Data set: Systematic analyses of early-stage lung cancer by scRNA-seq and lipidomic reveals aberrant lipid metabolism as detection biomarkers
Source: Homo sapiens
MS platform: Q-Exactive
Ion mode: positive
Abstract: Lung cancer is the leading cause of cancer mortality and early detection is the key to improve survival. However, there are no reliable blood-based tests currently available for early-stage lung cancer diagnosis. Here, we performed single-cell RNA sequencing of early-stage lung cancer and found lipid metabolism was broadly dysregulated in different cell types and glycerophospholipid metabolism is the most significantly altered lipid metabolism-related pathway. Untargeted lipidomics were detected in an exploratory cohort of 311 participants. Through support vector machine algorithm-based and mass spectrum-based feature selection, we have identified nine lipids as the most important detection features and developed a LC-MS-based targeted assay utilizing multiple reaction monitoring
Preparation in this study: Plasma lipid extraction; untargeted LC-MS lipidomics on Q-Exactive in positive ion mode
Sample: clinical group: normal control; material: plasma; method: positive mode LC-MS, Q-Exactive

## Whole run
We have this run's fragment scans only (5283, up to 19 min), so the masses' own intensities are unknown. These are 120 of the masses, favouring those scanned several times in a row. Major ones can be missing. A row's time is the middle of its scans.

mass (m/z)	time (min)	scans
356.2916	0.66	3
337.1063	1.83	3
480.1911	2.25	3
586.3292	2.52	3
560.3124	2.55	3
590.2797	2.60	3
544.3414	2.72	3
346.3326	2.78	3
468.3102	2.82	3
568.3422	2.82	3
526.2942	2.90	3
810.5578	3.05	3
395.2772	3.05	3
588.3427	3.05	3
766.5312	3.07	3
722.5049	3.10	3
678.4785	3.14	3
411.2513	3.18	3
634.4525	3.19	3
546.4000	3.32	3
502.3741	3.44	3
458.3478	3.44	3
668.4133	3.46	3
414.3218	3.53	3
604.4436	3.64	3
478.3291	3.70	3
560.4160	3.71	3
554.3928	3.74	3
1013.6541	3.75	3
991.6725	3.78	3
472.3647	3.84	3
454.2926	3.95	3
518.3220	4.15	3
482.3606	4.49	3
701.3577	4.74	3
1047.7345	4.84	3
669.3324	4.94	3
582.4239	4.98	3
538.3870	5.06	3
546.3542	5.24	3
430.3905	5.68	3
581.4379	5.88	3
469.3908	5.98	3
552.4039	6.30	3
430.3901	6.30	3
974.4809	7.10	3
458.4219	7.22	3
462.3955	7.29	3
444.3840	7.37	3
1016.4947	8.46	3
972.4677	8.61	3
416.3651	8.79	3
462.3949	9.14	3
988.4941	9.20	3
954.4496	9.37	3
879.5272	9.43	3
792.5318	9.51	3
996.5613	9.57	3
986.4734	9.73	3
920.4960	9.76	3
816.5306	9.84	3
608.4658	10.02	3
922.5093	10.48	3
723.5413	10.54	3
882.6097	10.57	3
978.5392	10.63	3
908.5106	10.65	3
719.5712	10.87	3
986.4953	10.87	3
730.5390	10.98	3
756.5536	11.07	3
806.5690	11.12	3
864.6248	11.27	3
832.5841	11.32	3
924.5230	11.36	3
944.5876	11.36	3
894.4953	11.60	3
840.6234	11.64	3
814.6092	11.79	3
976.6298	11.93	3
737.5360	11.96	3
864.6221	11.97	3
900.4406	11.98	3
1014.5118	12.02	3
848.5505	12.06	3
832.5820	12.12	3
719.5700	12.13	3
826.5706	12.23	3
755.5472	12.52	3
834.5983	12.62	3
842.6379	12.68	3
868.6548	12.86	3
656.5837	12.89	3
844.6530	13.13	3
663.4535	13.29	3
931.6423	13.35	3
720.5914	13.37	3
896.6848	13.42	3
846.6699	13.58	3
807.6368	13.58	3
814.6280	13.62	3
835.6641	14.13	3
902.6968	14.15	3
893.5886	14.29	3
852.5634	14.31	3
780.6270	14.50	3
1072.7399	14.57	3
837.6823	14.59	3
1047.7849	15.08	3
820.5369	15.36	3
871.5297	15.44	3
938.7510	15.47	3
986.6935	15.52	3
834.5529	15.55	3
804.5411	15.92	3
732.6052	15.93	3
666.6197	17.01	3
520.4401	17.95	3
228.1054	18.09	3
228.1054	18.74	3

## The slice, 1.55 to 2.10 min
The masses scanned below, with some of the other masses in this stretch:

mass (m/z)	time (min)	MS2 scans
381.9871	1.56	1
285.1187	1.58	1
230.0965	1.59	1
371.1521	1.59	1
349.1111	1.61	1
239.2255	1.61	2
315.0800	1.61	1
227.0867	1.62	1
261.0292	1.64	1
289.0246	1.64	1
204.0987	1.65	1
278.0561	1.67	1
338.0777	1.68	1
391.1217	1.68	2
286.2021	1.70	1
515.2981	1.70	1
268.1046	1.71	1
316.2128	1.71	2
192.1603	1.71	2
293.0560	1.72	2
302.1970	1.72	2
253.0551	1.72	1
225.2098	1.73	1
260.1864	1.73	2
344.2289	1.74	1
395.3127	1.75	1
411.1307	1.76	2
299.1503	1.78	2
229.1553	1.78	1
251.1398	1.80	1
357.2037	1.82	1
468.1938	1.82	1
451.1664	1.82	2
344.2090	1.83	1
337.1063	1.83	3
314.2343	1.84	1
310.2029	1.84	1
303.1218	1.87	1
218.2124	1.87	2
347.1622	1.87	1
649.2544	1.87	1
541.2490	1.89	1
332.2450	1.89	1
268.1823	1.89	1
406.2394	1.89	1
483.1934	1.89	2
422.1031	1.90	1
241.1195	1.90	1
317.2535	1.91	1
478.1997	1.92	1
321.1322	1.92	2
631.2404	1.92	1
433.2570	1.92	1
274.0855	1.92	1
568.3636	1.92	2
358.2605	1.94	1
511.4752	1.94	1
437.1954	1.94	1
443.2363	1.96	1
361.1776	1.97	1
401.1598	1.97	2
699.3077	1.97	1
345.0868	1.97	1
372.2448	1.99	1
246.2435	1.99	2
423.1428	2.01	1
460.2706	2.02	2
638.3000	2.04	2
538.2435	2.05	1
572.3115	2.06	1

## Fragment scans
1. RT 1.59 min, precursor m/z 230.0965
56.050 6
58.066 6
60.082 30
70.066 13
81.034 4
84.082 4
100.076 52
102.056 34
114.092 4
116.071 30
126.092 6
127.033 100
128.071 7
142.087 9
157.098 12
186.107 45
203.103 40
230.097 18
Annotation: Composition C9H16N3O2S+; not identified further. Confidence 1.00. Class: Carboxylic acids and derivatives.
Fragment ions:
  56.050 C3H6N+
  58.066 C3H8N+
  60.082 C3H10N+
  70.066 C4H8N+
  81.034 C5H5O+
  84.082 C5H10N+
  100.076 C5H10NO+
  102.056 C4H8NO2+
  114.092 C6H12NO+
  116.071 C5H10NO2+
  126.092 C7H12NO+
  127.033 C5H7N2S+
  128.071 C6H10NO2+
  142.087 C7H12NO2+ loss of C2H4N2S
  157.098 C7H13N2O2+ loss of C2H3NS
  186.107 C8H16N3S+ loss of CO2
  230.097 precursor

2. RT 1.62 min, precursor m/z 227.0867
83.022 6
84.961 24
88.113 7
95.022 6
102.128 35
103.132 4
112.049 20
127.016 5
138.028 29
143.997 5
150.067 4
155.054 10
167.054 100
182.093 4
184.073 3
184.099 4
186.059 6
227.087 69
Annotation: Ion C5H12N6NaO3+, likely [M+Na]+ of C5H12N6O3; structure open. Confidence 0.94.
Fragment ions:
  95.022 C2H4N2NaO+
  138.028 C3H5N3NaO2+ loss of C2H7N3O
  167.054 C4H8N4NaO2+ loss of CH4N2O
  227.087 precursor
Structure candidates for C5H12N6O3 [M+Na]+, most likely first:
  Dimethylene triurea, NC(=O)NCNC(=O)NCNC(N)=O 0.41
  something else 0.59

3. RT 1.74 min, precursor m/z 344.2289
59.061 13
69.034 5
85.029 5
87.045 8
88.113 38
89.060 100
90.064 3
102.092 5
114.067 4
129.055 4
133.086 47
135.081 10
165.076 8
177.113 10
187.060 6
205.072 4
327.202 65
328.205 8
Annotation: Composition C14H34NO8+; not identified further. Confidence 1.00. Class: Organooxygen compounds.
Fragment ions:
  69.034 C4H5O+
  85.029 C4H5O2+
  87.045 C4H7O2+
  89.060 C4H9O2+
  133.086 C6H13O3+
  135.081 C9H11O+
  165.076 C6H13O5+
  177.113 C8H17O4+
  187.060 C8H11O5+
  327.202 C14H31O8+ loss of NH3

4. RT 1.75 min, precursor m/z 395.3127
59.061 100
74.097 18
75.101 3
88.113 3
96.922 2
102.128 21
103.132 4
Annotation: Composition C19H43N2O6+; not identified further. This ion alone may not settle the call. Confidence 0.93.
Fragment ions:
  59.061 C2H7N2+
  74.097 C4H12N+
  102.128 C6H16N+

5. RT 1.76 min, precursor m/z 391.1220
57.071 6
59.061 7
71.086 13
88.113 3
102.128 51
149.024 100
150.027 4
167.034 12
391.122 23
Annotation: Ion C14H24NaO11+, likely [M+Na]+ of C14H24O11; structure open. This ion alone may not settle the call. Confidence 0.92.
Fragment ions:
  57.071 C4H9+
  71.086 C5H11+
  149.024 C8H5O3+
  167.034 C8H7O4+
  391.122 precursor

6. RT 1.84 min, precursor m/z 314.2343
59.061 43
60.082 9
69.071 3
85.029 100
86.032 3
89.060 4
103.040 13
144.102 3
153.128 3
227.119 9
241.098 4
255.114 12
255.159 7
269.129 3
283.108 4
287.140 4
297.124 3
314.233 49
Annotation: [M+H]+ of CAR 10:1, C17H31NO4 (rule-based lipid annotation). The chain is known only by its carbons and double bonds.
Fragment ions:
  60.082 C3H10N+
  85.029 C4H5O2+
  103.040 C4H7O3+
  255.159 C14H23O4+ loss of C3H9N
  314.233 precursor

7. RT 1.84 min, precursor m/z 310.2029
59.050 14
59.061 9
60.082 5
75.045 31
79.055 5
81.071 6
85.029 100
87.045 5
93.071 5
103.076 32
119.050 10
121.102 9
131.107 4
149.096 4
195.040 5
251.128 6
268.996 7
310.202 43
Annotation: CAR 10:3, C17H27NO4, [M+H]+; acylcarnitine by its class-specific fragments. The chain is known only by its carbons and double bonds.
Fragment ions:
  59.050 C3H7O+
  60.082 C3H10N+
  75.045 C3H7O2+
  79.055 C6H7+
  81.071 C6H9+
  85.029 C4H5O2+
  87.045 C4H7O2+
  93.071 C7H9+
  103.076 C5H11O2+
  119.050 C8H7O+
  121.102 C9H13+
  131.107 C7H15O2+
  149.096 C10H13O+
  251.128 C14H19O4+ loss of C3H9N
  310.202 precursor

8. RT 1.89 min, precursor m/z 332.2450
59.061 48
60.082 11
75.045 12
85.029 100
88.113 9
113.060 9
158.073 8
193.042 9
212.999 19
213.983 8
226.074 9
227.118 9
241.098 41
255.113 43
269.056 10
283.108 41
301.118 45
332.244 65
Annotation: Lipid: CAR 10:0;O (C17H33NO5, [M+H]+). The places of the oxygens and of any double bond are not determined.
Fragment ions:
  60.082 C3H10N+
  75.045 C3H7O2+
  85.029 C4H5O2+
  88.113 C5H14N+
  113.060 C6H9O2+
  332.244 precursor

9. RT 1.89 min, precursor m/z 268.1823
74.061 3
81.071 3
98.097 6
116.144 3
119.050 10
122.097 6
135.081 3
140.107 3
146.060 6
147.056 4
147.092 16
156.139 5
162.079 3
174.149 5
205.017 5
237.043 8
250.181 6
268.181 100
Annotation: By mass alone: 122.097 C8H12N+, 116.144 C7H18N+, 98.097 C6H12N+, 81.071 C6H9+.

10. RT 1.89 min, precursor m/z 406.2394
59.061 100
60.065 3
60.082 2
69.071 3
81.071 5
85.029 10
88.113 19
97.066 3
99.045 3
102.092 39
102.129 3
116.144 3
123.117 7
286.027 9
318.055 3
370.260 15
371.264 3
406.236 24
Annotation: Tentative composition C17H37NNaO8+. This ion alone may not settle the call. Some main peaks are unassigned, so the spectrum may be mixed.

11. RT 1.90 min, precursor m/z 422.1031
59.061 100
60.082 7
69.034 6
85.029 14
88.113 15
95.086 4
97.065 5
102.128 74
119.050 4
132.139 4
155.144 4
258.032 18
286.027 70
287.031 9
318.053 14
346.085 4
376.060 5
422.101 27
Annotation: Likely O-Des[2-aminoethyl]-O-carboxymethyl dehydroamlodipine, CCOC(=O)c1c(COCC(=O)O)nc(C)c(C(=O)OC)c1-c1ccccc1Cl (C20H20ClNO7, [M+H]+).

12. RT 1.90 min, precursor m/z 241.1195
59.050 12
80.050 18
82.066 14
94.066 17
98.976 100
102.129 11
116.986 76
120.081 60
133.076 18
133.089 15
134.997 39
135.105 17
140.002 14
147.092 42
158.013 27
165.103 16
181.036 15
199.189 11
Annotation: By mass alone: 120.081 C8H10N+, 94.066 C6H8N+, 82.066 C5H8N+, 80.050 C5H6N+, 59.050 C3H7O+. Commonly read as 120.081 (phenylalanine immonium), though other structures fit.

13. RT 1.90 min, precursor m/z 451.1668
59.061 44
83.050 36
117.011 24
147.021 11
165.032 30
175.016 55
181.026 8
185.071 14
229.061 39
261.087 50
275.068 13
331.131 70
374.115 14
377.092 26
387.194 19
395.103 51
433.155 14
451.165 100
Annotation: Ranked ion formulas (unconfirmed): C21H28N2O7P+, score 0.08. By mass alone: 59.061 C2H7N2+.

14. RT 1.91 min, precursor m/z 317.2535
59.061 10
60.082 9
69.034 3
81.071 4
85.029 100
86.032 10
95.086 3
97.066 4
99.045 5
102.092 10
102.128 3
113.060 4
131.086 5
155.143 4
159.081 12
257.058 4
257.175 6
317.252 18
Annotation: By mass alone: 85.029 C4H5O2+, 60.082 C3H10N+, 59.061 C2H7N2+. Commonly read as 85.029 (the acylcarnitine marker), though other structures fit.

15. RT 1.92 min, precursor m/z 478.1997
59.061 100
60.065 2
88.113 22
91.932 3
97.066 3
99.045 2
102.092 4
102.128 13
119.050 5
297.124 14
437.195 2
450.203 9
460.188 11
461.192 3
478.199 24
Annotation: Tentative composition C26H28N3O6+. This scan alone may not settle the call. Confidence 0.61.
Fragment ions:
  59.061 C2H7N2+
  88.113 C5H14N+
  102.092 C5H12NO+
  102.128 C6H16N+
  119.050 C8H7O+
  297.124 C17H17N2O3+
  450.203 C25H28N3O5+ loss of CO
  460.188 C26H26N3O5+ loss of H2O
  478.199 precursor

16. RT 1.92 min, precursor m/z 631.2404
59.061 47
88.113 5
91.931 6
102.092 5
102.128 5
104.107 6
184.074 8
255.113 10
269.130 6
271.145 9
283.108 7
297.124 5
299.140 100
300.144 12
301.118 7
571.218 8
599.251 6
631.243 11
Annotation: Tentative composition C33H35N4O9+. Confidence 0.82. Class: Tetrapyrroles and derivatives.
Fragment ions:
  59.061 C2H7N2+
  88.113 C5H14N+
  102.092 C5H12NO+
  102.128 C6H16N+
  104.107 C5H14NO+
  255.113 C15H15N2O2+
  269.130 C16H17N2O2+
  271.145 C16H19N2O2+
  299.140 C17H19N2O3+
  571.218 C31H31N4O7+ loss of C2H4O2
  631.243 precursor

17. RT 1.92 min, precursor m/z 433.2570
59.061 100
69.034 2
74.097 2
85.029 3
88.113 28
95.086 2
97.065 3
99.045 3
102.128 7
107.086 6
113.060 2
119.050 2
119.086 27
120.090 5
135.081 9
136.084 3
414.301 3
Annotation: By mass alone: 119.086 C9H11+, 107.086 C8H11+, 102.128 C6H16N+, 88.113 C5H14N+, 59.061 C2H7N2+.

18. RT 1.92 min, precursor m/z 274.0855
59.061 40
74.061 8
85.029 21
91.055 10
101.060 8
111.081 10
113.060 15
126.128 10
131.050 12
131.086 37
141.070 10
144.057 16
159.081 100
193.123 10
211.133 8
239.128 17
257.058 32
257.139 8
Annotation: Ranked ion formulas (unconfirmed): C10H16N3O4S+, score 0.66. If right, neutral C10H15N3O4S, [M+H]+. If C10H16N3O4S+: peaks explained: 144.057 C8H6N3+, 131.050 C9H7O+, 126.128 C8H16N+, 113.060 C6H9O2+, 111.081 C7H11O+, 101.060 C5H9O2+, 91.055 C7H7+, 85.029 C4H5O2+, 74.061 C3H8NO+, 59.061 C2H7N2+.

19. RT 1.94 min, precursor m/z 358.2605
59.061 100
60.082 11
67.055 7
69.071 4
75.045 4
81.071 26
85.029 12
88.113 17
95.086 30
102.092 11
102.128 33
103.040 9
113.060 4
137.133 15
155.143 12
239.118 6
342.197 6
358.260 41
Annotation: Tentative composition C19H36NO5+. This ion alone may not settle the call. Confidence 0.71.
Fragment ions:
  60.082 C3H10N+
  67.055 C5H7+
  81.071 C6H9+
  85.029 C4H5O2+
  88.113 C5H14N+
  95.086 C7H11+
  102.092 C5H12NO+
  102.128 C6H16N+
  103.040 C4H7O3+
  137.133 C10H17+
  155.143 C10H19O+
  358.260 precursor

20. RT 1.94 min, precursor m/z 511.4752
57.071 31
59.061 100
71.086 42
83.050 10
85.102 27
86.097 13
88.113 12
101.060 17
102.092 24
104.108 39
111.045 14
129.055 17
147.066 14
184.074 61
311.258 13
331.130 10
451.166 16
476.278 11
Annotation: By mass alone: 104.108 C5H14NO+, 88.113 C5H14N+, 86.097 C5H12N+, 85.102 C6H13+, 71.086 C5H11+, 59.061 C2H7N2+, 57.071 C4H9+. Commonly read as 104.108 (choline), though other structures fit.

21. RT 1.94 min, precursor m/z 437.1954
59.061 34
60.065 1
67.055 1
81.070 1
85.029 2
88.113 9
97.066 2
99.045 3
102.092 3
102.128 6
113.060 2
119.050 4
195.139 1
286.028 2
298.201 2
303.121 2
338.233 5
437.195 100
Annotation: Ranked ion formulas (unconfirmed): C22H30KN4O3+, score 0.64. If right, neutral C22H30N4O3, [M+K]+. If C22H30KN4O3+: assigned ions: 303.121 C13H20KN4O2+, 119.050 C8H7O+, 113.060 C6H9O2+, 102.128 C6H16N+, 102.092 C5H12NO+, 99.045 C5H7O2+, 97.066 C6H9O+, 88.113 C5H14N+, 85.029 C4H5O2+, 59.061 C2H7N2+.

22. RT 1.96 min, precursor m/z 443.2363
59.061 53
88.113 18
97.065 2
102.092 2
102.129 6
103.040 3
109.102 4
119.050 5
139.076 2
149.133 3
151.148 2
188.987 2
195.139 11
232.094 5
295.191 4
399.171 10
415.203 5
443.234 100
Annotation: Tentative composition C28H31N2O3+. The call may need more than this one scan. Confidence 0.59.
Fragment ions:
  59.061 C2H7N2+
  88.113 C5H14N+
  102.092 C5H12NO+
  102.129 C6H16N+
  103.040 C4H7O3+
  109.102 C8H13+
  119.050 C8H7O+
  139.076 C8H11O2+
  149.133 C11H17+
  195.139 C12H19O2+
  399.171 C25H23N2O3+ loss of C3H8
  415.203 C26H27N2O3+ loss of C2H4
  443.234 precursor

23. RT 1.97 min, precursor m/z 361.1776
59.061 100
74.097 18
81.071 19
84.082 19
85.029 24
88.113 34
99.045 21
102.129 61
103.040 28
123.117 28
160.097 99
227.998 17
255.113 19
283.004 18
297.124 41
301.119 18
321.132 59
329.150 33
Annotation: By mass alone: 123.117 C9H15+, 103.040 C4H7O3+, 102.129 C6H16N+, 88.113 C5H14N+, 85.029 C4H5O2+, 84.082 C5H10N+, 81.071 C6H9+, 74.097 C4H12N+, 59.061 C2H7N2+. Commonly read as 84.082 (lysine or pipecolate immonium), though other structures fit.

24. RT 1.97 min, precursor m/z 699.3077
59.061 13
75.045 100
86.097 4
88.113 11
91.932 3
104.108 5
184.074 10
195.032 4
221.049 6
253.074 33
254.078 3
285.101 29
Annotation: By mass alone: 88.113 C5H14N+, 75.045 C3H7O2+, 59.061 C2H7N2+.

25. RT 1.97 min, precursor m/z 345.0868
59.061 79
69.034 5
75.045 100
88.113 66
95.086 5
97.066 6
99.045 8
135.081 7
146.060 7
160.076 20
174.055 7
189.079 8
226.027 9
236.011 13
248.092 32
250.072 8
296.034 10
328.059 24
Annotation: Tentative composition C14H18ClN2O6+. This ion alone may not settle the call. Confidence 0.75.
Fragment ions:
  59.061 C2H7N2+
  69.034 C4H5O+
  75.045 C3H7O2+
  88.113 C5H14N+
  95.086 C7H11+
  97.066 C6H9O+
  99.045 C5H7O2+
  135.081 C9H11O+
  146.060 C9H8NO+
  160.076 C10H10NO+
  174.055 C10H8NO2+
  189.079 C8H14ClN2O+
  226.027 C10H9ClNO3+
  236.011 C11H7ClNO3+
  248.092 C13H14NO4+ loss of CH4ClNO2
  250.072 C12H12NO5+ loss of C2H6ClNO
  296.034 C13H11ClNO5+
  328.059 C14H15ClNO6+ loss of NH3

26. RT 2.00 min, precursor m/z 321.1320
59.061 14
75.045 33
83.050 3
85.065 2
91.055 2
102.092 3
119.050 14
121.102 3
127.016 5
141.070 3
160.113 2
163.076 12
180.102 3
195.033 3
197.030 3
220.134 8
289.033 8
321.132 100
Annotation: Neutral losses: C6H12O6 to 141.070. By mass alone: 91.055 C7H7+, 75.045 C3H7O2+, 59.061 C2H7N2+.

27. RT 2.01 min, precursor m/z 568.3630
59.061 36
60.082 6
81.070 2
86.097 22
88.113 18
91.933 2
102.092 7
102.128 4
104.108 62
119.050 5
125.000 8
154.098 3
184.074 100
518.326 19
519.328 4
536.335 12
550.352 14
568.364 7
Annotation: Ion C27H55NO9P+, likely [M+H]+ of C27H54NO9P; structure open. Confidence 0.99. Class: Glycerophospholipids.
Fragment ions:
  60.082 C3H10N+
  86.097 C5H12N+
  88.113 C5H14N+
  102.092 C5H12NO+
  102.128 C6H16N+
  104.108 C5H14NO+
  119.050 C8H7O+
  125.000 C2H6O4P+
  518.326 C26H49NO7P+
  536.335 C26H51NO8P+ loss of CH4O
  550.352 C27H53NO8P+ loss of H2O
  568.364 precursor
Structure candidates for C27H54NO9P [M+H]+, most likely first:
  COC(=O)CCCCCCCCCCCCCCCCC(=O)OCC(O)COP(=O)([O-])OCC[N+](C)(C)C (in silico) 0.14
  something else 0.86

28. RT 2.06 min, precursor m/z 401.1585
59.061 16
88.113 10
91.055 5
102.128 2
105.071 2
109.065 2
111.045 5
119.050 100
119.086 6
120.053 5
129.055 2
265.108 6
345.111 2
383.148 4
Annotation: Ion C22H25O7+, likely [M+H]+ of C22H24O7; structure open. Confidence 0.93. Class: Benzene and substituted derivatives.
Fragment ions:
  91.055 C7H7+
  111.045 C6H7O2+
  119.050 C8H7O+
  119.086 C9H11+
  265.108 C14H17O5+
Structure candidates for C22H24O7 [M+H]+, most likely first:
  Cc1ccc(C(=O)OCC2OC(O)C(C)(O)C2OC(=O)c2ccc(C)cc2)cc1 0.28
  something else 0.72

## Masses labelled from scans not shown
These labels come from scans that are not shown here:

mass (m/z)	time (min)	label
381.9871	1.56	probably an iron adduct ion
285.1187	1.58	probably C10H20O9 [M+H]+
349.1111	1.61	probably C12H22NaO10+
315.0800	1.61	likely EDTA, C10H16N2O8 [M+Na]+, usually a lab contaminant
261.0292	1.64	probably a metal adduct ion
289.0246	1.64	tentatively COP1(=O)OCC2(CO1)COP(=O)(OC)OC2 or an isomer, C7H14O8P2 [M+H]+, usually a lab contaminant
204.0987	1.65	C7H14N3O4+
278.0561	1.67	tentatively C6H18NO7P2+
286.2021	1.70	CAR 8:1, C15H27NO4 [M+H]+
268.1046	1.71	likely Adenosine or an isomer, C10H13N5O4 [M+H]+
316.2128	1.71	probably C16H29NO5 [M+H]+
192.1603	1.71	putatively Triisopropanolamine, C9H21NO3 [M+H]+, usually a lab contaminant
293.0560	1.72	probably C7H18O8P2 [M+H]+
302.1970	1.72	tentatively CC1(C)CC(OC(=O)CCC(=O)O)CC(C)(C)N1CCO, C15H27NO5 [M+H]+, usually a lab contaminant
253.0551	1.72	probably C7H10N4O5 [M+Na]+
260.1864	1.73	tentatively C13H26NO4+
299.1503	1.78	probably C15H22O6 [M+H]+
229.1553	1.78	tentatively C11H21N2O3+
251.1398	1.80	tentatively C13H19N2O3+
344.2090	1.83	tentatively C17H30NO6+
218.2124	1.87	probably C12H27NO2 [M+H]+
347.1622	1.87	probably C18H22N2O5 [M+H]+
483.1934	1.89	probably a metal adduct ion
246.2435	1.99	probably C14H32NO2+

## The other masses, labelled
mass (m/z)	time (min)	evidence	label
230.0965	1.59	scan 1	C9H16N3O2S+
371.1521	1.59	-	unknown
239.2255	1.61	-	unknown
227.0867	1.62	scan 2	probably C5H12N6O3 [M+Na]+
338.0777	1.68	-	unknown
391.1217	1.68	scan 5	probably C14H24O11 [M+Na]+
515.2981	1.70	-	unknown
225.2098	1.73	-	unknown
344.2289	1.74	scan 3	C14H34NO8+
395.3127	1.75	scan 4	probably C19H43N2O6+
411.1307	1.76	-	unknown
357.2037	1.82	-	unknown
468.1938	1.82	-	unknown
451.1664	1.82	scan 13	unknown
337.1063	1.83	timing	probably [M+K]+ of the molecule that gives 299.1503 (C15H22O6)
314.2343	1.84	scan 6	CAR 10:1, C17H31NO4 [M+H]+
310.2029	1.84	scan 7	CAR 10:3, C17H27NO4 [M+H]+
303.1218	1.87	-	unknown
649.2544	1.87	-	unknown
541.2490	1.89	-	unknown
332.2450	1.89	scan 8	CAR 10:0;O, C17H33NO5 [M+H]+
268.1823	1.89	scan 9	unknown
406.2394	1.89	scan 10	tentatively C17H37NNaO8+ (the spectrum may be mixed)
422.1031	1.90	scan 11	likely O-Des[2-aminoethyl]-O-carboxymethyl dehydroamlodipine, C20H20ClNO7 [M+H]+
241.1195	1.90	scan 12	unknown
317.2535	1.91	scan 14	unknown
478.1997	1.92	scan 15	tentatively C26H28N3O6+
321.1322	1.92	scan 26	unknown
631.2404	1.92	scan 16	tentatively C33H35N4O9+
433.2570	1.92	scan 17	unknown
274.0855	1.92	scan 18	unknown
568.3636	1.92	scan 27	probably C27H54NO9P [M+H]+
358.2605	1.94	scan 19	tentatively C19H36NO5+
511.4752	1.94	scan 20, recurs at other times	unknown (perhaps background, or a peak's tail)
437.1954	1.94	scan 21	unknown
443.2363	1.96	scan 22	tentatively C28H31N2O3+
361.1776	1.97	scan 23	unknown
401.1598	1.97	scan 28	probably C22H24O7 [M+H]+
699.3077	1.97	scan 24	unknown
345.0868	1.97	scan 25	tentatively C14H18ClN2O6+
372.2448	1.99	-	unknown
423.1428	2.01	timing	probably [M+Na]+ of the molecule that gives 401.1598 (C22H24O7)
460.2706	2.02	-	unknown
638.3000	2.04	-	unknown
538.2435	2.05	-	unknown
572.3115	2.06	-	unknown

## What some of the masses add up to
- At 1.78 min, 2 masses probably come from one molecule, C15H22O6: 299.1503 [M+H]+ and 337.1063 [M+K]+.
- At 1.97 min, 2 masses probably come from one molecule, C22H24O7: 401.1598 [M+H]+ and 423.1428 [M+Na]+.